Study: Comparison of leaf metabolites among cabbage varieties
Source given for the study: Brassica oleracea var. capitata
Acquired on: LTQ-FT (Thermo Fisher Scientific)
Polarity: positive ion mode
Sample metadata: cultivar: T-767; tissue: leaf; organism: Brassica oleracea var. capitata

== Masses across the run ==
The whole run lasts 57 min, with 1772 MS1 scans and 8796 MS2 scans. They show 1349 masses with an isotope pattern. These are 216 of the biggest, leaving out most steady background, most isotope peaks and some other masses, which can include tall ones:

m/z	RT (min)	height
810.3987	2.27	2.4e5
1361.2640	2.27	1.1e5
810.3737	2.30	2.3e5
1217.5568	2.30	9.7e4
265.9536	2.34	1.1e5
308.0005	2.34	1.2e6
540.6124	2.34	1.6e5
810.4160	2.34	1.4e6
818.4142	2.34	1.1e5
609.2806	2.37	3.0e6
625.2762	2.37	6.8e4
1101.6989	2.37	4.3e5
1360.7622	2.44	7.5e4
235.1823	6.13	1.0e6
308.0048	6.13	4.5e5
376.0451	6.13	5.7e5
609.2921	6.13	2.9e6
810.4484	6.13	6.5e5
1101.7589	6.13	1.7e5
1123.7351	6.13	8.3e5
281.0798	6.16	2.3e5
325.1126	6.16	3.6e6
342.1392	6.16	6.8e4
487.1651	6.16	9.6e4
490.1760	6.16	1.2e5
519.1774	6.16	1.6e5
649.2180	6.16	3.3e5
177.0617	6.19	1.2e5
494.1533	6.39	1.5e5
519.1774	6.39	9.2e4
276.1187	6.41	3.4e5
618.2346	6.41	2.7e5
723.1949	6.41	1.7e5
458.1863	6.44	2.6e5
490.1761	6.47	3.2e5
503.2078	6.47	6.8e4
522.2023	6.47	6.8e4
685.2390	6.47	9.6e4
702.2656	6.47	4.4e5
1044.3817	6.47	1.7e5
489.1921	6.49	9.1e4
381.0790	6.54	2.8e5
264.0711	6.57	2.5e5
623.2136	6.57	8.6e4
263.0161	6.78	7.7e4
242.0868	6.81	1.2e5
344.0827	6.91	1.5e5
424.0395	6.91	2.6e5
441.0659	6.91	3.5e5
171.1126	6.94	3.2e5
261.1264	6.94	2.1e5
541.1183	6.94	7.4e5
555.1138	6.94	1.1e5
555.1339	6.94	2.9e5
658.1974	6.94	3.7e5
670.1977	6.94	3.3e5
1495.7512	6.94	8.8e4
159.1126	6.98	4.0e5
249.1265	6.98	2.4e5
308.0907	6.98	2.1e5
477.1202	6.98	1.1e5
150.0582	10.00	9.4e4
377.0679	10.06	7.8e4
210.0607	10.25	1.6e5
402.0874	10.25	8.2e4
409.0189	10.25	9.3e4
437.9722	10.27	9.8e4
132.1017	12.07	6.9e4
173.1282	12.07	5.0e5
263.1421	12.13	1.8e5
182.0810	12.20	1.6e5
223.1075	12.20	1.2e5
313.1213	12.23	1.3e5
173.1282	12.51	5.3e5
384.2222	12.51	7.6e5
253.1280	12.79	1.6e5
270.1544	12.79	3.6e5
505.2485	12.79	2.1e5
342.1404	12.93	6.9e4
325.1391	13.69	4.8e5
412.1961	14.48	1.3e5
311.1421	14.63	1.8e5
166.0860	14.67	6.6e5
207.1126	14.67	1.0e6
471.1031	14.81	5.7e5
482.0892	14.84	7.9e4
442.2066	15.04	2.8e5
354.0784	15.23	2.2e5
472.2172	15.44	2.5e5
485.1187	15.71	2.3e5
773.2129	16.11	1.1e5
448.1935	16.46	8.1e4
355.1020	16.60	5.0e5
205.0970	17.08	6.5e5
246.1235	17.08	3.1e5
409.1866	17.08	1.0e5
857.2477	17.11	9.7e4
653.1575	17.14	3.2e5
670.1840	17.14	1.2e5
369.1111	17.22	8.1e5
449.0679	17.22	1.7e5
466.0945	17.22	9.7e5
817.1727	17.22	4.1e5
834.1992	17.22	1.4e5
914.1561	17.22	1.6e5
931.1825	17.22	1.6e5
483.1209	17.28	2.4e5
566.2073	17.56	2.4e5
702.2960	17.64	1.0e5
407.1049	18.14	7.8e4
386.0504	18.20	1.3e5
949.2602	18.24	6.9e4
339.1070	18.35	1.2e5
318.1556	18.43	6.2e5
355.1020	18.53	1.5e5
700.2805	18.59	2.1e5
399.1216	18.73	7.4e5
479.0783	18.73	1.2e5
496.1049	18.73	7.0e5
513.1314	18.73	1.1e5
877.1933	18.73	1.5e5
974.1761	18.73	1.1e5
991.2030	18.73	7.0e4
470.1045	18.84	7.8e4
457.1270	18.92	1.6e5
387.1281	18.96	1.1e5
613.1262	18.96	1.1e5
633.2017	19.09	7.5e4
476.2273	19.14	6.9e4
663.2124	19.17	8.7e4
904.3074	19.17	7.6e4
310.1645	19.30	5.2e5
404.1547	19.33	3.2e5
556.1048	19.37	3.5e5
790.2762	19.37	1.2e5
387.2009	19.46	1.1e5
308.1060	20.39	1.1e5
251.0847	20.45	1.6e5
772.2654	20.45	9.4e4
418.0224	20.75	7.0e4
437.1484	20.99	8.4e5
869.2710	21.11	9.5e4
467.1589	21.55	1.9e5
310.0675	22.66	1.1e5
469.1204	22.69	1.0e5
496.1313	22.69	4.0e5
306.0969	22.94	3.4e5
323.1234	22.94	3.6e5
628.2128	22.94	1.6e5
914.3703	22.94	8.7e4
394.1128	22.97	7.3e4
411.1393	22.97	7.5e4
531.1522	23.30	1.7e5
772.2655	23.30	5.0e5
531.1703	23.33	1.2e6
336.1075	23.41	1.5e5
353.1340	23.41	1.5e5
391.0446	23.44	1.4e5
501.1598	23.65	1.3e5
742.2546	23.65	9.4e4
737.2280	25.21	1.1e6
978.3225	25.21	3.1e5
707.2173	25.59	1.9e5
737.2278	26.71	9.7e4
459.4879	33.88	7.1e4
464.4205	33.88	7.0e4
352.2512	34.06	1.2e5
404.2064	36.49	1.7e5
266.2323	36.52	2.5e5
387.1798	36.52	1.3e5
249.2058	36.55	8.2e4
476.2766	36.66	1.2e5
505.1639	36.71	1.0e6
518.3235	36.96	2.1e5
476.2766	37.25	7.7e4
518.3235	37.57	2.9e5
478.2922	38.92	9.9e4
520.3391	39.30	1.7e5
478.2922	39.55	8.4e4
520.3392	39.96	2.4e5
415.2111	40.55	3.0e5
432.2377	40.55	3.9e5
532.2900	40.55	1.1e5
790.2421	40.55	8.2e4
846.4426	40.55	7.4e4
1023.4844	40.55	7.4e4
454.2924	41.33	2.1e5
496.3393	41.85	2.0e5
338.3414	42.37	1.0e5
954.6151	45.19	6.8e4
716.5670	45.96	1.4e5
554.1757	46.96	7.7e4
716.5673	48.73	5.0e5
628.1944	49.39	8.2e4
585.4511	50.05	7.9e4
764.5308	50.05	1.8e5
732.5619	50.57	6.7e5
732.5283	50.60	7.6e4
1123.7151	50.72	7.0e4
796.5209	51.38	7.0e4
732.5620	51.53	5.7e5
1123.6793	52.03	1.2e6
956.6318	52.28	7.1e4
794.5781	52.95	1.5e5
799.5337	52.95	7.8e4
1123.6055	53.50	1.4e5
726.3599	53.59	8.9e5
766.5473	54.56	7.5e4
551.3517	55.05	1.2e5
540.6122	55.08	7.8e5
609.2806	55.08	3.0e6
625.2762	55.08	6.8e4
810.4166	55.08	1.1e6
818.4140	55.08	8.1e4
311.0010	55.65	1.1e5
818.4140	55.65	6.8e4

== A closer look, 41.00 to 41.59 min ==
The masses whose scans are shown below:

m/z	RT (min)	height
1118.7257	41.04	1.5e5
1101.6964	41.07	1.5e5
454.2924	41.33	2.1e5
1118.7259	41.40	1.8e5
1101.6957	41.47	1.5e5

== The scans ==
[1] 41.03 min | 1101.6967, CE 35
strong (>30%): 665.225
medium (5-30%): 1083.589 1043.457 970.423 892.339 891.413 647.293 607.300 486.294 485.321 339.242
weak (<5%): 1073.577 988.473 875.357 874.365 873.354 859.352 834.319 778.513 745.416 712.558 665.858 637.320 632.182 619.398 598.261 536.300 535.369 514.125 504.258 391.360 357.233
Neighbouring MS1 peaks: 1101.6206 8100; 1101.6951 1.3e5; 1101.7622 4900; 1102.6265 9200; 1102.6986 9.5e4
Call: [M+H]+ of C60H92N8O11; a weak lead is Aureobasidin A, CCC(C)C1NC(=O)C2CCCN2C(=O)C(Cc2ccccc2)N(C)C(=O)C(Cc2ccccc2)NC(=O)C(C(C)C)N(C)C(=O)C(C(C)CC)OC(=O)C(C(C)(C)O)N(C)C(=O)C(CC(C)C)NC(=O)C(C(C)C)N(C)C1=O or something close to it. A better scan would help confirm this. Confidence 0.52.

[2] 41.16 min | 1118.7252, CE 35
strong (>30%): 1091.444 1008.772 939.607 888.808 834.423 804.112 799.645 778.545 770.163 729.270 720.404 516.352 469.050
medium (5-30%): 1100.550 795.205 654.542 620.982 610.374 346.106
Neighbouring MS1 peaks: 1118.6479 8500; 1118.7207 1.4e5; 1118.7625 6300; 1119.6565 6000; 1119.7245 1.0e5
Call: Ion formula probably C60H96N9O11+. This ion alone may not settle the call. Confidence 0.74.

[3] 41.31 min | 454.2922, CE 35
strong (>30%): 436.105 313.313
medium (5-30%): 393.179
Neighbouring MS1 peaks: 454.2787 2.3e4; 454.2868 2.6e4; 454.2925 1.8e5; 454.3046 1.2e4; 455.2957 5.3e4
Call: Ion formula probably C21H45NO7P+. A better scan would help confirm this. Much of the strong signal is not assigned to this ion.

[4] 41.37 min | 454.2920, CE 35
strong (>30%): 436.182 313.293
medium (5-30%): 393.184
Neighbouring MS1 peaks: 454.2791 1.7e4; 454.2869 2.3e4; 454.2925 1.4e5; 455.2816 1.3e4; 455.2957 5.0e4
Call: Ion formula probably C21H45NO7P+. A better scan would help confirm this. Much of the strong signal is not assigned to this ion.

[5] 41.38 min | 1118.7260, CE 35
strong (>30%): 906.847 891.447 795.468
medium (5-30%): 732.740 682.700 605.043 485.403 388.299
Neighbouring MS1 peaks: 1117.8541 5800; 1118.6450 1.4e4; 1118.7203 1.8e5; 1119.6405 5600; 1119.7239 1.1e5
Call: Ion formula probably C60H96N9O11+. This ion alone may not settle the call.

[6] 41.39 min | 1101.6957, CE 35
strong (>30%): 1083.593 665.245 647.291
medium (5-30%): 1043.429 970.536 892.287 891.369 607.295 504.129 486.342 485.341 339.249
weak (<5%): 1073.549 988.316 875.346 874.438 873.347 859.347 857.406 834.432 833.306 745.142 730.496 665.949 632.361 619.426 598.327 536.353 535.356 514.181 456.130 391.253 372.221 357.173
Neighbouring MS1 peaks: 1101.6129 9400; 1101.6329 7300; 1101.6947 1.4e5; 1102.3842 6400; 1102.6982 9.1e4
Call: [M+H]+ of C60H92N8O11; a weak lead is Aureobasidin A, CCC(C)C1NC(=O)C2CCCN2C(=O)C(Cc2ccccc2)N(C)C(=O)C(Cc2ccccc2)NC(=O)C(C(C)C)N(C)C(=O)C(C(C)CC)OC(=O)C(C(C)(C)O)N(C)C(=O)C(CC(C)C)NC(=O)C(C(C)C)N(C)C1=O or something close to it. Confidence 0.52.
Possible structures for C60H92N8O11 [M+H]+ (probability): 0.32 Aureobasidin A, CCC(C)C1NC(=O)C2CCCN2C(=O)C(Cc2ccccc2)N(C)C(=O)C(Cc2ccccc2)NC(=O)C(C(C)C)N(C)C(=O)C(C(C)CC)OC(=O)C(C(C)(C)O)N(C)C(=O)C(CC(C)C)NC(=O)C(C(C)C)N(C)C1=O; 0.03 CCC(C)C1OC(=O)C(C(C)(C)O)N(C)C(=O)C(CC(C)C)NC(=O)C(C(C)C)N(C)C(=O)C(CC(C)C)NC(=O)C2CCCN2C(=O)C(Cc2ccccc2)N(C)C(=O)C(Cc2ccccc2)NC(=O)C(C(C)C)N(C)C1=O; 0.65 something else

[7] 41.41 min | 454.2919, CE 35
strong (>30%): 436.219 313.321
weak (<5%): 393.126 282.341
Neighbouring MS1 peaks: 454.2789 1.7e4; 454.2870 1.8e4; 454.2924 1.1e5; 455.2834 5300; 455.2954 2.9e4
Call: Ion formula probably C21H45NO7P+. A better scan would help confirm this. Much of the strong signal is not assigned to this ion.

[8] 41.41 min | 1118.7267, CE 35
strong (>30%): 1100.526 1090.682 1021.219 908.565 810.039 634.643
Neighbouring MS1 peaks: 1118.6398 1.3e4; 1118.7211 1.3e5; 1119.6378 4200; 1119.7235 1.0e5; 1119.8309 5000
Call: Ion formula probably C60H96N9O11+. This ion alone may not settle the call. Confidence 0.69.

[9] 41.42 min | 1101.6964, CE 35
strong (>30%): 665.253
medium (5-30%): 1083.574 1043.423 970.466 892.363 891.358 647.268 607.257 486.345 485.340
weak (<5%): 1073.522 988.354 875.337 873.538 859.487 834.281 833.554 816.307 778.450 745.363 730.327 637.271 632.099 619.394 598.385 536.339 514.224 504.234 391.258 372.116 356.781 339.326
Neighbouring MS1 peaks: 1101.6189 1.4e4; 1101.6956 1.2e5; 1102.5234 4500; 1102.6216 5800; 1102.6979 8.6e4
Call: [M+H]+ of C60H92N8O11; a weak lead is Aureobasidin A, CCC(C)C1NC(=O)C2CCCN2C(=O)C(Cc2ccccc2)N(C)C(=O)C(Cc2ccccc2)NC(=O)C(C(C)C)N(C)C(=O)C(C(C)CC)OC(=O)C(C(C)(C)O)N(C)C(=O)C(CC(C)C)NC(=O)C(C(C)C)N(C)C1=O or something close to it. A better scan would help confirm this. Confidence 0.52.

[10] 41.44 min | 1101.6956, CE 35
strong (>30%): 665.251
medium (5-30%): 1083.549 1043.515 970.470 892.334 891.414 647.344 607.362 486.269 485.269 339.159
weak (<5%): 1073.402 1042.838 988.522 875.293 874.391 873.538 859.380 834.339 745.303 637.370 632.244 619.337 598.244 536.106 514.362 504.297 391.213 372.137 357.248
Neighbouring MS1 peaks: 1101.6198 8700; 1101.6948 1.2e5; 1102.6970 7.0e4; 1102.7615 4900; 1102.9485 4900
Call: [M+H]+ of C60H92N8O11; a weak lead is Aureobasidin A, CCC(C)C1NC(=O)C2CCCN2C(=O)C(Cc2ccccc2)N(C)C(=O)C(Cc2ccccc2)NC(=O)C(C(C)C)N(C)C(=O)C(C(C)CC)OC(=O)C(C(C)(C)O)N(C)C(=O)C(CC(C)C)NC(=O)C(C(C)C)N(C)C1=O or something close to it. A better scan would help confirm this. Confidence 0.52.

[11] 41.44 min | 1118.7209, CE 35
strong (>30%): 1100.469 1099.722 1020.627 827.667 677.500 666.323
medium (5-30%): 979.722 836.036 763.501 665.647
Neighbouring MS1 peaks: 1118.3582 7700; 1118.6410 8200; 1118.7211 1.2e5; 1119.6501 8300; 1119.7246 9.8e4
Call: Ion formula probably C60H96N9O11+. This ion alone may not settle the call. Confidence 0.69.

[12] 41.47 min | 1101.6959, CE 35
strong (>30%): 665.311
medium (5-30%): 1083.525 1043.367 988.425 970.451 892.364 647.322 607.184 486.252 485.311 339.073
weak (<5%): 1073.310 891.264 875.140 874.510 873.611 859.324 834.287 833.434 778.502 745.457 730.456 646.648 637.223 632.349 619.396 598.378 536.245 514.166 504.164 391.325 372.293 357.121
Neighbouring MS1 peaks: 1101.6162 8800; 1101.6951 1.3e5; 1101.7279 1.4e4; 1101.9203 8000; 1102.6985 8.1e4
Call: [M+H]+ of C60H92N8O11; a weak lead is Aureobasidin A, CCC(C)C1NC(=O)C2CCCN2C(=O)C(Cc2ccccc2)N(C)C(=O)C(Cc2ccccc2)NC(=O)C(C(C)C)N(C)C(=O)C(C(C)CC)OC(=O)C(C(C)(C)O)N(C)C(=O)C(CC(C)C)NC(=O)C(C(C)C)N(C)C1=O or something close to it. Confidence 0.56.

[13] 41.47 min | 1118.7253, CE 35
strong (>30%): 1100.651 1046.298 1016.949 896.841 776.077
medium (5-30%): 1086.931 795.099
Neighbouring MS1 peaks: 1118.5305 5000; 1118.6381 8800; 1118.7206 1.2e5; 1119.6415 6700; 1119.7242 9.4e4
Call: Ion formula probably C60H96N9O11+. This ion alone may not settle the call. Much of the strong signal is not assigned to this ion.

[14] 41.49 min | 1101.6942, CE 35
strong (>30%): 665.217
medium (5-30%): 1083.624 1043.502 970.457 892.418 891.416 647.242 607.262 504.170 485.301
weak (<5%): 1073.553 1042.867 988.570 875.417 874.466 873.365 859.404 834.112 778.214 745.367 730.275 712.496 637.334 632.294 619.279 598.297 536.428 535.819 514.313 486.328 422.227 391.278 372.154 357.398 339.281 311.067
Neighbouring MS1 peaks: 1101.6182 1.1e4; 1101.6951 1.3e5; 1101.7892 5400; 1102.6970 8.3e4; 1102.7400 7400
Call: [M+H]+ of C60H92N8O11; a weak lead is Aureobasidin A, CCC(C)C1NC(=O)C2CCCN2C(=O)C(Cc2ccccc2)N(C)C(=O)C(Cc2ccccc2)NC(=O)C(C(C)C)N(C)C(=O)C(C(C)CC)OC(=O)C(C(C)(C)O)N(C)C(=O)C(CC(C)C)NC(=O)C(C(C)C)N(C)C1=O or something close to it. A better scan would help confirm this. Confidence 0.52.

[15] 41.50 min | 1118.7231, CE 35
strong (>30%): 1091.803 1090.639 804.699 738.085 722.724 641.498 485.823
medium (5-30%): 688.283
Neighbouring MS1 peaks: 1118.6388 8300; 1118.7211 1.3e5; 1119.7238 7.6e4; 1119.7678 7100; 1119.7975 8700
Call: Ion formula probably C60H96N9O11+. This ion alone may not settle the call. Much of the strong signal is not assigned to this ion.

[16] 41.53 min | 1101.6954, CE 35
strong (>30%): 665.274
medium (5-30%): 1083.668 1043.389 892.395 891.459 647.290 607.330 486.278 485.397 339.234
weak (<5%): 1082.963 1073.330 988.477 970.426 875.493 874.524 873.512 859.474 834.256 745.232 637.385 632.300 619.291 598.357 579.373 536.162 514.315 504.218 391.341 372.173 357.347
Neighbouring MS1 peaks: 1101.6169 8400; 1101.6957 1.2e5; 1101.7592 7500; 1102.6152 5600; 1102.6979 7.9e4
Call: [M+H]+ of C60H92N8O11; a weak lead is Aureobasidin A, CCC(C)C1NC(=O)C2CCCN2C(=O)C(Cc2ccccc2)N(C)C(=O)C(Cc2ccccc2)NC(=O)C(C(C)C)N(C)C(=O)C(C(C)CC)OC(=O)C(C(C)(C)O)N(C)C(=O)C(CC(C)C)NC(=O)C(C(C)C)N(C)C1=O or something close to it. A better scan would help confirm this. Confidence 0.52.

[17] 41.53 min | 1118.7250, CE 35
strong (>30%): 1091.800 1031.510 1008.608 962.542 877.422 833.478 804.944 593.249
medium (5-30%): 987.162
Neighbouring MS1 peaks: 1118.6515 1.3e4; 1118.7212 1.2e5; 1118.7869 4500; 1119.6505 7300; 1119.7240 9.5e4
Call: Ion formula probably C60H96N9O11+. This ion alone may not settle the call. Much of the strong signal is not assigned to this ion.

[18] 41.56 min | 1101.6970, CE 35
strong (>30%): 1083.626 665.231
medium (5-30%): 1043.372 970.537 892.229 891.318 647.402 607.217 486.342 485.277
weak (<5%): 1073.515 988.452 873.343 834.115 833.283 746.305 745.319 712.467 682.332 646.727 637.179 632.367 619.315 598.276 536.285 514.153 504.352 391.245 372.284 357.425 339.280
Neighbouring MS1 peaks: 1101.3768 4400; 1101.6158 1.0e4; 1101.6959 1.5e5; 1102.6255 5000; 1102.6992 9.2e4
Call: [M+H]+ of C60H92N8O11; a weak lead is Aureobasidin A, CCC(C)C1NC(=O)C2CCCN2C(=O)C(Cc2ccccc2)N(C)C(=O)C(Cc2ccccc2)NC(=O)C(C(C)C)N(C)C(=O)C(C(C)CC)OC(=O)C(C(C)(C)O)N(C)C(=O)C(CC(C)C)NC(=O)C(C(C)C)N(C)C1=O or something close to it. A better scan would help confirm this. Confidence 0.52.

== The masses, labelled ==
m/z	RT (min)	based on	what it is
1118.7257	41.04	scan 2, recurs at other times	tentatively C60H96N9O11+ (perhaps background, or a peak's tail)
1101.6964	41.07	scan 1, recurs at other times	tentatively Aureobasidin A or an isomer, C60H92N8O11 [M+H]+ (perhaps background, or a peak's tail)
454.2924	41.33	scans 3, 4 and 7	tentatively C21H45NO7P+ (the spectrum may be mixed)
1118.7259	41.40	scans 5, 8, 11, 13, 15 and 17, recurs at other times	tentatively C60H96N9O11+ (perhaps background, or a peak's tail)
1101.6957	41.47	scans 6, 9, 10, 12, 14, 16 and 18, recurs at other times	tentatively Aureobasidin A or an isomer, C60H92N8O11 [M+H]+ (perhaps background, or a peak's tail)